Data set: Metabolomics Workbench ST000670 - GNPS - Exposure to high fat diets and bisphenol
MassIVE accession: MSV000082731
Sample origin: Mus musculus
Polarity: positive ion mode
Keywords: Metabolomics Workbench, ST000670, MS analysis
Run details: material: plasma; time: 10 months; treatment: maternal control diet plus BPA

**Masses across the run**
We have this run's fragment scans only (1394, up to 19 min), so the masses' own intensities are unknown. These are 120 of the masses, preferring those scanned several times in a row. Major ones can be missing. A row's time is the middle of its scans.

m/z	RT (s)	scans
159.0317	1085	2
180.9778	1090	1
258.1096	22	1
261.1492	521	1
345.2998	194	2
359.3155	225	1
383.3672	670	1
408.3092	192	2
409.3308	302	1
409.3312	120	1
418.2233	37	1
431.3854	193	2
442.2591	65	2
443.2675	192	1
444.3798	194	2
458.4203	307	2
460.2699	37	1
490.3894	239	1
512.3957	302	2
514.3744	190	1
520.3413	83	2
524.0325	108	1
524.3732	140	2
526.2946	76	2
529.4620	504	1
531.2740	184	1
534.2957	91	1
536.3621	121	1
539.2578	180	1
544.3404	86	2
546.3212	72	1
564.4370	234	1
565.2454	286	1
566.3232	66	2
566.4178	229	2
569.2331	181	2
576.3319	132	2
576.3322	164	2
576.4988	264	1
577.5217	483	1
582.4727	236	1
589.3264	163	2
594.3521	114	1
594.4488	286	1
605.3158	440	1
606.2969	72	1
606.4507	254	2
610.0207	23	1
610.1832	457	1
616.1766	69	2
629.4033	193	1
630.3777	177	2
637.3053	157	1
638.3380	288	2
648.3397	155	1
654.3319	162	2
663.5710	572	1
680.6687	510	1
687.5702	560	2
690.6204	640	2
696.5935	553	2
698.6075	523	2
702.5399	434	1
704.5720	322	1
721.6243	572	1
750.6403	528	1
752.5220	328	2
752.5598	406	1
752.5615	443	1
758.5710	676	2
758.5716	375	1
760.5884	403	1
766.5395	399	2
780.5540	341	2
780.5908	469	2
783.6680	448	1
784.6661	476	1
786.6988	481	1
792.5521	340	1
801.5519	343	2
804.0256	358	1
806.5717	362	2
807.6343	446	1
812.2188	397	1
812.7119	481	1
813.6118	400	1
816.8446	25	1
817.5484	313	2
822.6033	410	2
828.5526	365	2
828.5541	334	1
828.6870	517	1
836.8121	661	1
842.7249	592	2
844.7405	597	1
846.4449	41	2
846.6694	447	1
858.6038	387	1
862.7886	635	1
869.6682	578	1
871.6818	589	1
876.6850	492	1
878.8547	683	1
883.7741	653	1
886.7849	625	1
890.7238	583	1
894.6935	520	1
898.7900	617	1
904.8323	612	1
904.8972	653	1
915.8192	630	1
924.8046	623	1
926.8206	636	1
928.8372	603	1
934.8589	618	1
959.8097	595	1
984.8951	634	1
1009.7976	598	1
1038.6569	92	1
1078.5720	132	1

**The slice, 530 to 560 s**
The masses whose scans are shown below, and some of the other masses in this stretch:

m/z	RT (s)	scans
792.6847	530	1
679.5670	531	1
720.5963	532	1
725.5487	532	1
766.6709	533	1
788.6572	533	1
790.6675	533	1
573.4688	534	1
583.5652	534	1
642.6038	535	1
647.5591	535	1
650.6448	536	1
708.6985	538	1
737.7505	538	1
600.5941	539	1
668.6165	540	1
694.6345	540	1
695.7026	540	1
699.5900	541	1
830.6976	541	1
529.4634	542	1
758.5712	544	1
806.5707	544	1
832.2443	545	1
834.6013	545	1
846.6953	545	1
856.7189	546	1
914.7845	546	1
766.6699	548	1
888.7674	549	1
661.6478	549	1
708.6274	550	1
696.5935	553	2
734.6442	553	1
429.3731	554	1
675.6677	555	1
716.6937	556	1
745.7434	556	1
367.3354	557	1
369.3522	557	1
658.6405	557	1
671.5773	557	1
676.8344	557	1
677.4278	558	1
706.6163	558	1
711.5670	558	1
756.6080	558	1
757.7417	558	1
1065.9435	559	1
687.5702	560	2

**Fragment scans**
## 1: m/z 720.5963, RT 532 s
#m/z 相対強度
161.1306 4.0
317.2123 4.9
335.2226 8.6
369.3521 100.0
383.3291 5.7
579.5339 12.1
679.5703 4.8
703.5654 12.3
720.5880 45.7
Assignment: Likely formula C47H74O4 ([M+NH4]+, ion C47H78NO4+). (p = 0.96). Likely class: Steroids and steroid derivatives.
Candidates for C47H74O4 [M+NH4]+, with the chance of each: CCCCCC(O)C=CC1C(=O)C=CC1CC=CCCCC(=O)OC1CCC2(C)C(=CCC3C2CCC2(C)C(C(C)CCCC(C)C)CCC32)C1 0.60; none of these 0.40
Peak assignments: 317.2123 C20H29O3+; 335.2226 C20H31O4+; 369.3521 C27H45+; 383.3291 C27H43O+; 579.5339 C37H71O4+ (C10H7N lost); 679.5703 C45H75O4+ (C2H3N lost); 703.5654 C47H75O4+ (NH3 lost); 720.5880 precursor

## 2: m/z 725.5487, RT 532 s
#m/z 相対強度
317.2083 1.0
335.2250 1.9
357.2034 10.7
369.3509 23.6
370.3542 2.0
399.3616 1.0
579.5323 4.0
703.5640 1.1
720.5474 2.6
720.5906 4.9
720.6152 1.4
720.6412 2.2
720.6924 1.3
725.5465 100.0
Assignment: Appears at about the same time as scan 1, and the two masses fit one molecule, C47H74O4, as [M+NH4]+ there and [M+Na]+ here. [M+Na]+ of C47H74O4; best candidate, uncertain: CCCCCC(O)C=CC1C(=O)C=CC1CC=CCCCC(=O)OC1CCC2(C)C(=CCC3C2CCC2(C)C(C(C)CCCC(C)C)CCC32)C1. (p = 0.61). Likely class: Steroids and steroid derivatives. This ion alone may not settle the call.
Peak assignments: 317.2083 C18H30NaO3+; 357.2034 C20H30NaO4+; 725.5465 precursor

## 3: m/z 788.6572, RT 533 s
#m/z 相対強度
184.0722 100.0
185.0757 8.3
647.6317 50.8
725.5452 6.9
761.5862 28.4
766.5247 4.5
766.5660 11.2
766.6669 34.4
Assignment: Composition C45H91NO7P+; not identified further. (p = 0.96). Likely class: Glycerophospholipids.
Peak assignments: 184.0722 C5H15NO4P+; 647.6317 C43H83O3+ (C2H8NO4P lost)

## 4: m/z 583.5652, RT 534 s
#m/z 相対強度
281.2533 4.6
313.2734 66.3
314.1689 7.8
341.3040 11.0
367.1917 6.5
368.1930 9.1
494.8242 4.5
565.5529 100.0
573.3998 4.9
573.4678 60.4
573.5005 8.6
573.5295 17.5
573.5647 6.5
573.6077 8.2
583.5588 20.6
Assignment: Ion formula probably C37H75O4+. (p = 0.63).
Peak assignments: 313.2734 C19H37O3+; 341.3040 C21H41O3+; 565.5529 C37H73O3+ (H2O lost)

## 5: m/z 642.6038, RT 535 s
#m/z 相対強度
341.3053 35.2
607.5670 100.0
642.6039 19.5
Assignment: diacylglycerol; DG 18:0_18:0; C39H76O5; [M+NH4]+.
Peak assignments: 341.3053 C21H41O3+; 607.5670 C39H75O4+ (H2O + NH3 lost); 642.6039 precursor

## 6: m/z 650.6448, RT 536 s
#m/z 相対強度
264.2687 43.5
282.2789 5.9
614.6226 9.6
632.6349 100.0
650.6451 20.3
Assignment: Level 3: Cer 18:1;O2/24:0 | C42H83NO3 | [M+H]+.
Peak assignments: 264.2687 C18H34N+; 282.2789 C18H36NO+; 614.6226 C42H80NO+ (2 H2O lost); 632.6349 C42H82NO2+ (H2O lost); 650.6451 precursor

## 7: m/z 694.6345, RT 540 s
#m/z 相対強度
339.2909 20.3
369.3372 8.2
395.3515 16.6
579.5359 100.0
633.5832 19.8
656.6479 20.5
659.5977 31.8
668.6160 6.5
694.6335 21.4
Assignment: diacylglycerol; DG 40:2; C43H80O5; [M+NH4]+.
Peak assignments: 339.2909 C21H39O3+; 369.3372 C23H45O3+; 395.3515 C25H47O3+; 579.5359 C37H71O4+ (C6H13NO lost); 633.5832 C41H77O4+ (C2H7NO lost); 659.5977 C43H79O4+ (H2O + NH3 lost); 668.6160 C41H82NO5+ (C2H2 lost); 694.6335 precursor

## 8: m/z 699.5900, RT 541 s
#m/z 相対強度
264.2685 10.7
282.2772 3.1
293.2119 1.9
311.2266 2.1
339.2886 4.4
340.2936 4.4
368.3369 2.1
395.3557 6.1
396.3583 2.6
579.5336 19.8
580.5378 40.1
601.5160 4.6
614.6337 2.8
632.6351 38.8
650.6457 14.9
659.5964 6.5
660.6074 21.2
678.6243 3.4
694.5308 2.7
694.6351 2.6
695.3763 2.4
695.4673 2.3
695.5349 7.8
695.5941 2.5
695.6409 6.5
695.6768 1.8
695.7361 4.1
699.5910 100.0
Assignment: Appears at about the same time as scan 7, and the two masses fit one molecule, C43H80O5, as [M+NH4]+ there and [M+Na]+ here. That would make the ion C43H80NaO5+.

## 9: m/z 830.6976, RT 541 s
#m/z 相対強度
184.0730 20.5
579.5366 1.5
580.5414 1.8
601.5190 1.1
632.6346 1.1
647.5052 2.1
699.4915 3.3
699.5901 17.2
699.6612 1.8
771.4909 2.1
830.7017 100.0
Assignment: ether phosphatidylcholine; PC O-40:1; C48H96NO7P; [M+H]+.
Peak assignments: 184.0730 C5H15NO4P+; 579.5366 C37H71O4+; 632.6346 C42H82NO2+ (C6H15O5P lost); 647.5052 C36H72O7P+ (C12H25N lost); 830.7017 precursor

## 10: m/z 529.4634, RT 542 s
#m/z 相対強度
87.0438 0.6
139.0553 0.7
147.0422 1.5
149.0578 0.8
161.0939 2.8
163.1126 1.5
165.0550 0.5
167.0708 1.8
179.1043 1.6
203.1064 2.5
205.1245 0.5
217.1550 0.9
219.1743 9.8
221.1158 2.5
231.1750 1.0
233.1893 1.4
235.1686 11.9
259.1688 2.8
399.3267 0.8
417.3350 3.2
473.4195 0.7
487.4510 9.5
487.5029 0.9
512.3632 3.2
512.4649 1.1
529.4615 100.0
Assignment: Ion formula probably C35H61O3+. (p = 0.66).
Candidates for C35H60O3 [M+H]+, with the chance of each: CCCCCCCCCCCCCCCCCCOC(=O)C=Cc1cc(C(C)(C)C)c(O)c(C(C)(C)C)c1 0.12; none of these 0.88
Peak assignments: 87.0438 C4H7O2+; 139.0553 C11H7+; 163.1126 C11H15O+; 165.0550 C9H9O3+; 167.0708 C9H11O3+; 203.1064 C13H15O2+; 219.1743 C15H23O+; 221.1158 C13H17O3+; 231.1750 C16H23O+; 233.1893 C16H25O+; 235.1686 C15H23O2+; 259.1688 C17H23O2+; 399.3267 C27H43O2+ (C8H18O lost); 417.3350 C27H45O3+ (C8H16 lost); 487.4510 C33H59O2+ (C2H2O lost); 529.4615 precursor

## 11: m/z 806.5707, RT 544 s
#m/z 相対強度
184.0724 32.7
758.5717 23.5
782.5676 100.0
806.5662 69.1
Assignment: Composition C46H81NO8P+; not identified further.

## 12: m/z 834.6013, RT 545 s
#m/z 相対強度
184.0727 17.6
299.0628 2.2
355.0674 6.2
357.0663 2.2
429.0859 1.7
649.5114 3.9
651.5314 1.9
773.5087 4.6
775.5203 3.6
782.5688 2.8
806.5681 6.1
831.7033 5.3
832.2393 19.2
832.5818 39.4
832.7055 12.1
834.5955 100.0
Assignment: Ion formula probably C48H85NO8P+.

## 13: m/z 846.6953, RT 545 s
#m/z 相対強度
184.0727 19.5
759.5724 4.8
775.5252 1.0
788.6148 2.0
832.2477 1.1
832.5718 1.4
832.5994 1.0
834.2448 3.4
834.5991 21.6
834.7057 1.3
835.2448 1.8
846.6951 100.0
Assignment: Fragments are those of a phosphatidylcholine. Mass fits PC 40:0, C48H96NO8P, as [M+H]+.
Peak assignments: 184.0727 C5H15NO4P+; 788.6148 C44H87NO8P+ (C4H10 lost); 846.6951 precursor

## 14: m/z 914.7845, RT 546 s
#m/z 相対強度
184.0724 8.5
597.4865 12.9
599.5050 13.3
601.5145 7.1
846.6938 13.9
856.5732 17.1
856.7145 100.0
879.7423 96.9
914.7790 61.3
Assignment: Ion formula probably C57H104NO7+.
Peak assignments: 597.4865 C39H65O4+; 599.5050 C39H67O4+; 856.7145 C54H96O7+•; 879.7423 C57H99O6+ (H2O + NH3 lost); 914.7790 precursor

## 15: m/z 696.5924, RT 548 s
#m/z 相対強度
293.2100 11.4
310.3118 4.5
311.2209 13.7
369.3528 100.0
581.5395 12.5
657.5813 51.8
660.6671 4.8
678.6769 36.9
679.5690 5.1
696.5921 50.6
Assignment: Likely formula C45H74O4 ([M+NH4]+, ion C45H78NO4+). (p = 0.91).
Peak assignments: 293.2100 C18H29O3+; 310.3118 C20H40NO+; 311.2209 C18H31O4+; 369.3528 C27H45+; 657.5813 C43H77O4+ (C2HN lost); 679.5690 C45H75O4+ (NH3 lost); 696.5921 precursor

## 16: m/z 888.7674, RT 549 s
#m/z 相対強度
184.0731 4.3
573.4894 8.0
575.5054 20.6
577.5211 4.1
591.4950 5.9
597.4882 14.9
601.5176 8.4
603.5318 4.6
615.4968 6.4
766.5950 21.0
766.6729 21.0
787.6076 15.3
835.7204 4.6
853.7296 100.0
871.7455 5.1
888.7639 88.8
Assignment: Likely formula C55H98O7 ([M+NH4]+, ion C55H102NO7+). (p = 0.93).
Peak assignments: 573.4894 C37H65O4+; 575.5054 C37H67O4+; 577.5211 C37H69O4+; 591.4950 C37H67O5+; 601.5176 C39H69O4+; 603.5318 C39H71O4+; 615.4968 C39H67O5+; 835.7204 C55H95O5+ (2 H2O + NH3 lost); 853.7296 C55H97O6+ (H2O + NH3 lost); 871.7455 C55H99O7+ (NH3 lost); 888.7639 precursor

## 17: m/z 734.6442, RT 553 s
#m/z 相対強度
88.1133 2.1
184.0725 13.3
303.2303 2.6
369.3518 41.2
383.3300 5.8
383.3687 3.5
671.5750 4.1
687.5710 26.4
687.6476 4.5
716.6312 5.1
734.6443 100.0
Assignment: Mass differences fit H2O to 716.6312. Fragments with one fitting formula: 88.1133 C5H14N+.

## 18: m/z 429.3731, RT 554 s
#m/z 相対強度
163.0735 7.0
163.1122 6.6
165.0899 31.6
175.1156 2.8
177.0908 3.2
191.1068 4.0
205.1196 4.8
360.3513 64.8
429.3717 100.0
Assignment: Ion formula probably C29H49O2+. This spectrum alone may not be enough to confirm it.

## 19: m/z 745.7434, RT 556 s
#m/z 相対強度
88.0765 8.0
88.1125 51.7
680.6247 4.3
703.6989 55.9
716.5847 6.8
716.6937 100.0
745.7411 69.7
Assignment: Mass differences fit C3H6 to 703.6989. Fragments with one fitting formula: 88.1125 C5H14N+, 88.0765 C4H10NO+.

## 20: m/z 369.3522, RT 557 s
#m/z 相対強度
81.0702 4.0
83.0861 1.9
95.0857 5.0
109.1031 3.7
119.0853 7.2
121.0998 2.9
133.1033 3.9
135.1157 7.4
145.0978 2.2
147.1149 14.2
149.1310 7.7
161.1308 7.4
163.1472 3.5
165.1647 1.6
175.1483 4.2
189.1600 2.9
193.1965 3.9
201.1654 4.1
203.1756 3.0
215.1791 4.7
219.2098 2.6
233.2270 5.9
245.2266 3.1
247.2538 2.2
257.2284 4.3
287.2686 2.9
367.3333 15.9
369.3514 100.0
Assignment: Composition C27H45+; not identified further. May be an in-source fragment.

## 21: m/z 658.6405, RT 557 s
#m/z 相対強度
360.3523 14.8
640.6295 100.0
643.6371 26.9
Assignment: Reads as inorganic or metal-containing ion. (p = 0.80)

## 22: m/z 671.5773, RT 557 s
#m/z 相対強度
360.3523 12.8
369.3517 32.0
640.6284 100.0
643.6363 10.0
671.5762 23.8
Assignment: Composition C47H75O2+; not identified further. Some main peaks are unassigned, so the spectrum may be mixed.

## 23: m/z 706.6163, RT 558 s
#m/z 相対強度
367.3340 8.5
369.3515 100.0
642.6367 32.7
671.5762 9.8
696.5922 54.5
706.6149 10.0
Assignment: [M+NH4]+ of CE 20:4;O, C47H76O3. (p = 0.93).
Peak assignments: 367.3340 C27H43+; 369.3515 C27H45+; 671.5762 C47H75O2+ (H2O + NH3 lost); 706.6149 precursor

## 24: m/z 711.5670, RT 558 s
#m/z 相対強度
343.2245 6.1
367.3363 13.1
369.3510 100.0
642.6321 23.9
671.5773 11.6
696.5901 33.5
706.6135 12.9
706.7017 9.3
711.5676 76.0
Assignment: Comes out with scan 23, and together they fit one molecule, C47H76O3, as [M+NH4]+ there and [M+Na]+ here. Tentatively the lipid CE 20:4;O (C47H76O3, [M+Na]+). (p = 0.69)

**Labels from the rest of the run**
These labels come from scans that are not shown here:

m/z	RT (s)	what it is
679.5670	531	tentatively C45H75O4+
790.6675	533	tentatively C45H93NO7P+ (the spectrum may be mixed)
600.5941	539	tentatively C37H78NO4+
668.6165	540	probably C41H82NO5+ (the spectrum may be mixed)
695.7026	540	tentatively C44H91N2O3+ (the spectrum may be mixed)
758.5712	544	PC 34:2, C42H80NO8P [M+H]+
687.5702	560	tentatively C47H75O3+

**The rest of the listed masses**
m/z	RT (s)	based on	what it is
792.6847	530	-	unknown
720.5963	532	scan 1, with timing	probably [M+NH4]+ of the molecule that gives 725.5487 (C47H74O4)
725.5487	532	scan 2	tentatively CCCCCC(O)C=CC1C(=O)C=CC1CC=CCCCC(=O)OC1CCC2(C)C(=CCC3C2CCC2(C)C(C(C)CCCC(C)C)CCC32)C1, C47H74O4 [M+Na]+
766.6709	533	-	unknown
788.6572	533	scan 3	C45H91NO7P+
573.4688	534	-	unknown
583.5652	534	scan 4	tentatively C37H75O4+
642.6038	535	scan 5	DG 18:0_18:0, C39H76O5 [M+NH4]+
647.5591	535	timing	probably [M+Na]+ of the molecule that gives 642.6038 (DG 18:0_18:0)
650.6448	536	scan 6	Cer 18:1;O2/24:0, C42H83NO3 [M+H]+
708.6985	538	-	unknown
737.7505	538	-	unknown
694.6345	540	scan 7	DG 40:2, C43H80O5 [M+NH4]+
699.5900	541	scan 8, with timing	probably [M+Na]+ of the molecule that gives 694.6345 (DG 40:2)
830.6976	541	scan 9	PC O-40:1, C48H96NO7P [M+H]+
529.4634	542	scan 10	tentatively C35H61O3+
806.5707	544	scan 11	probably C46H81NO8P+
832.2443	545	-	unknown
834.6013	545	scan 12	tentatively C48H85NO8P+
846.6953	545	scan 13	PC 40:0, C48H96NO8P [M+H]+
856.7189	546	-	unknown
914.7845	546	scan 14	tentatively C57H104NO7+
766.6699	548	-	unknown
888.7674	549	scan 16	probably C55H98O7 [M+NH4]+
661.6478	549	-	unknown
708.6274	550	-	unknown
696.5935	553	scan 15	probably C45H74O4 [M+NH4]+
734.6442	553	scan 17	unknown
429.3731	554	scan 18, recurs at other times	tentatively C29H49O2+ (perhaps background, or a peak's tail)
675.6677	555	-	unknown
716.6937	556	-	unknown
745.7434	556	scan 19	unknown
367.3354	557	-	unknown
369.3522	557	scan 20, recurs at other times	probably C27H45+ (perhaps background, or a peak's tail)
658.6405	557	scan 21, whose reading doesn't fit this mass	unknown
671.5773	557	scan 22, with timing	probably [M+H-H2O]+ of the molecule that gives 706.6163 (CE 20:4;O)
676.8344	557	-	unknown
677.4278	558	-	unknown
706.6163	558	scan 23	CE 20:4;O, C47H76O3 [M+NH4]+
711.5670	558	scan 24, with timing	probably [M+Na]+ of the molecule that gives 706.6163 (CE 20:4;O)
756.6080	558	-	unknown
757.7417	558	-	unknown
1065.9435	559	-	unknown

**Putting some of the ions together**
- At 532 s, 2 masses probably come from one molecule, tentatively CCCCCC(O)C=CC1C(=O)C=CC1CC=CCCCC(=O)OC1CCC2(C)C(=CCC3C2CCC2(C)C(C(C)CCCC(C)C)CCC32)C1 (C47H74O4): 725.5487 [M+Na]+ and 720.5963 [M+NH4]+.
- At 535 s, 2 masses probably come from one molecule, DG 18:0_18:0 (C39H76O5): 642.6038 [M+NH4]+ and 647.5591 [M+Na]+.
- At 540 s, 2 masses probably come from one molecule, DG 40:2 (C43H80O5): 694.6345 [M+NH4]+ and 699.5900 [M+Na]+.
- At 558 s, 3 masses probably come from one molecule, CE 20:4;O (C47H76O3): 706.6163 [M+NH4]+, 711.5670 [M+Na]+ and 671.5773 [M+H-H2O]+.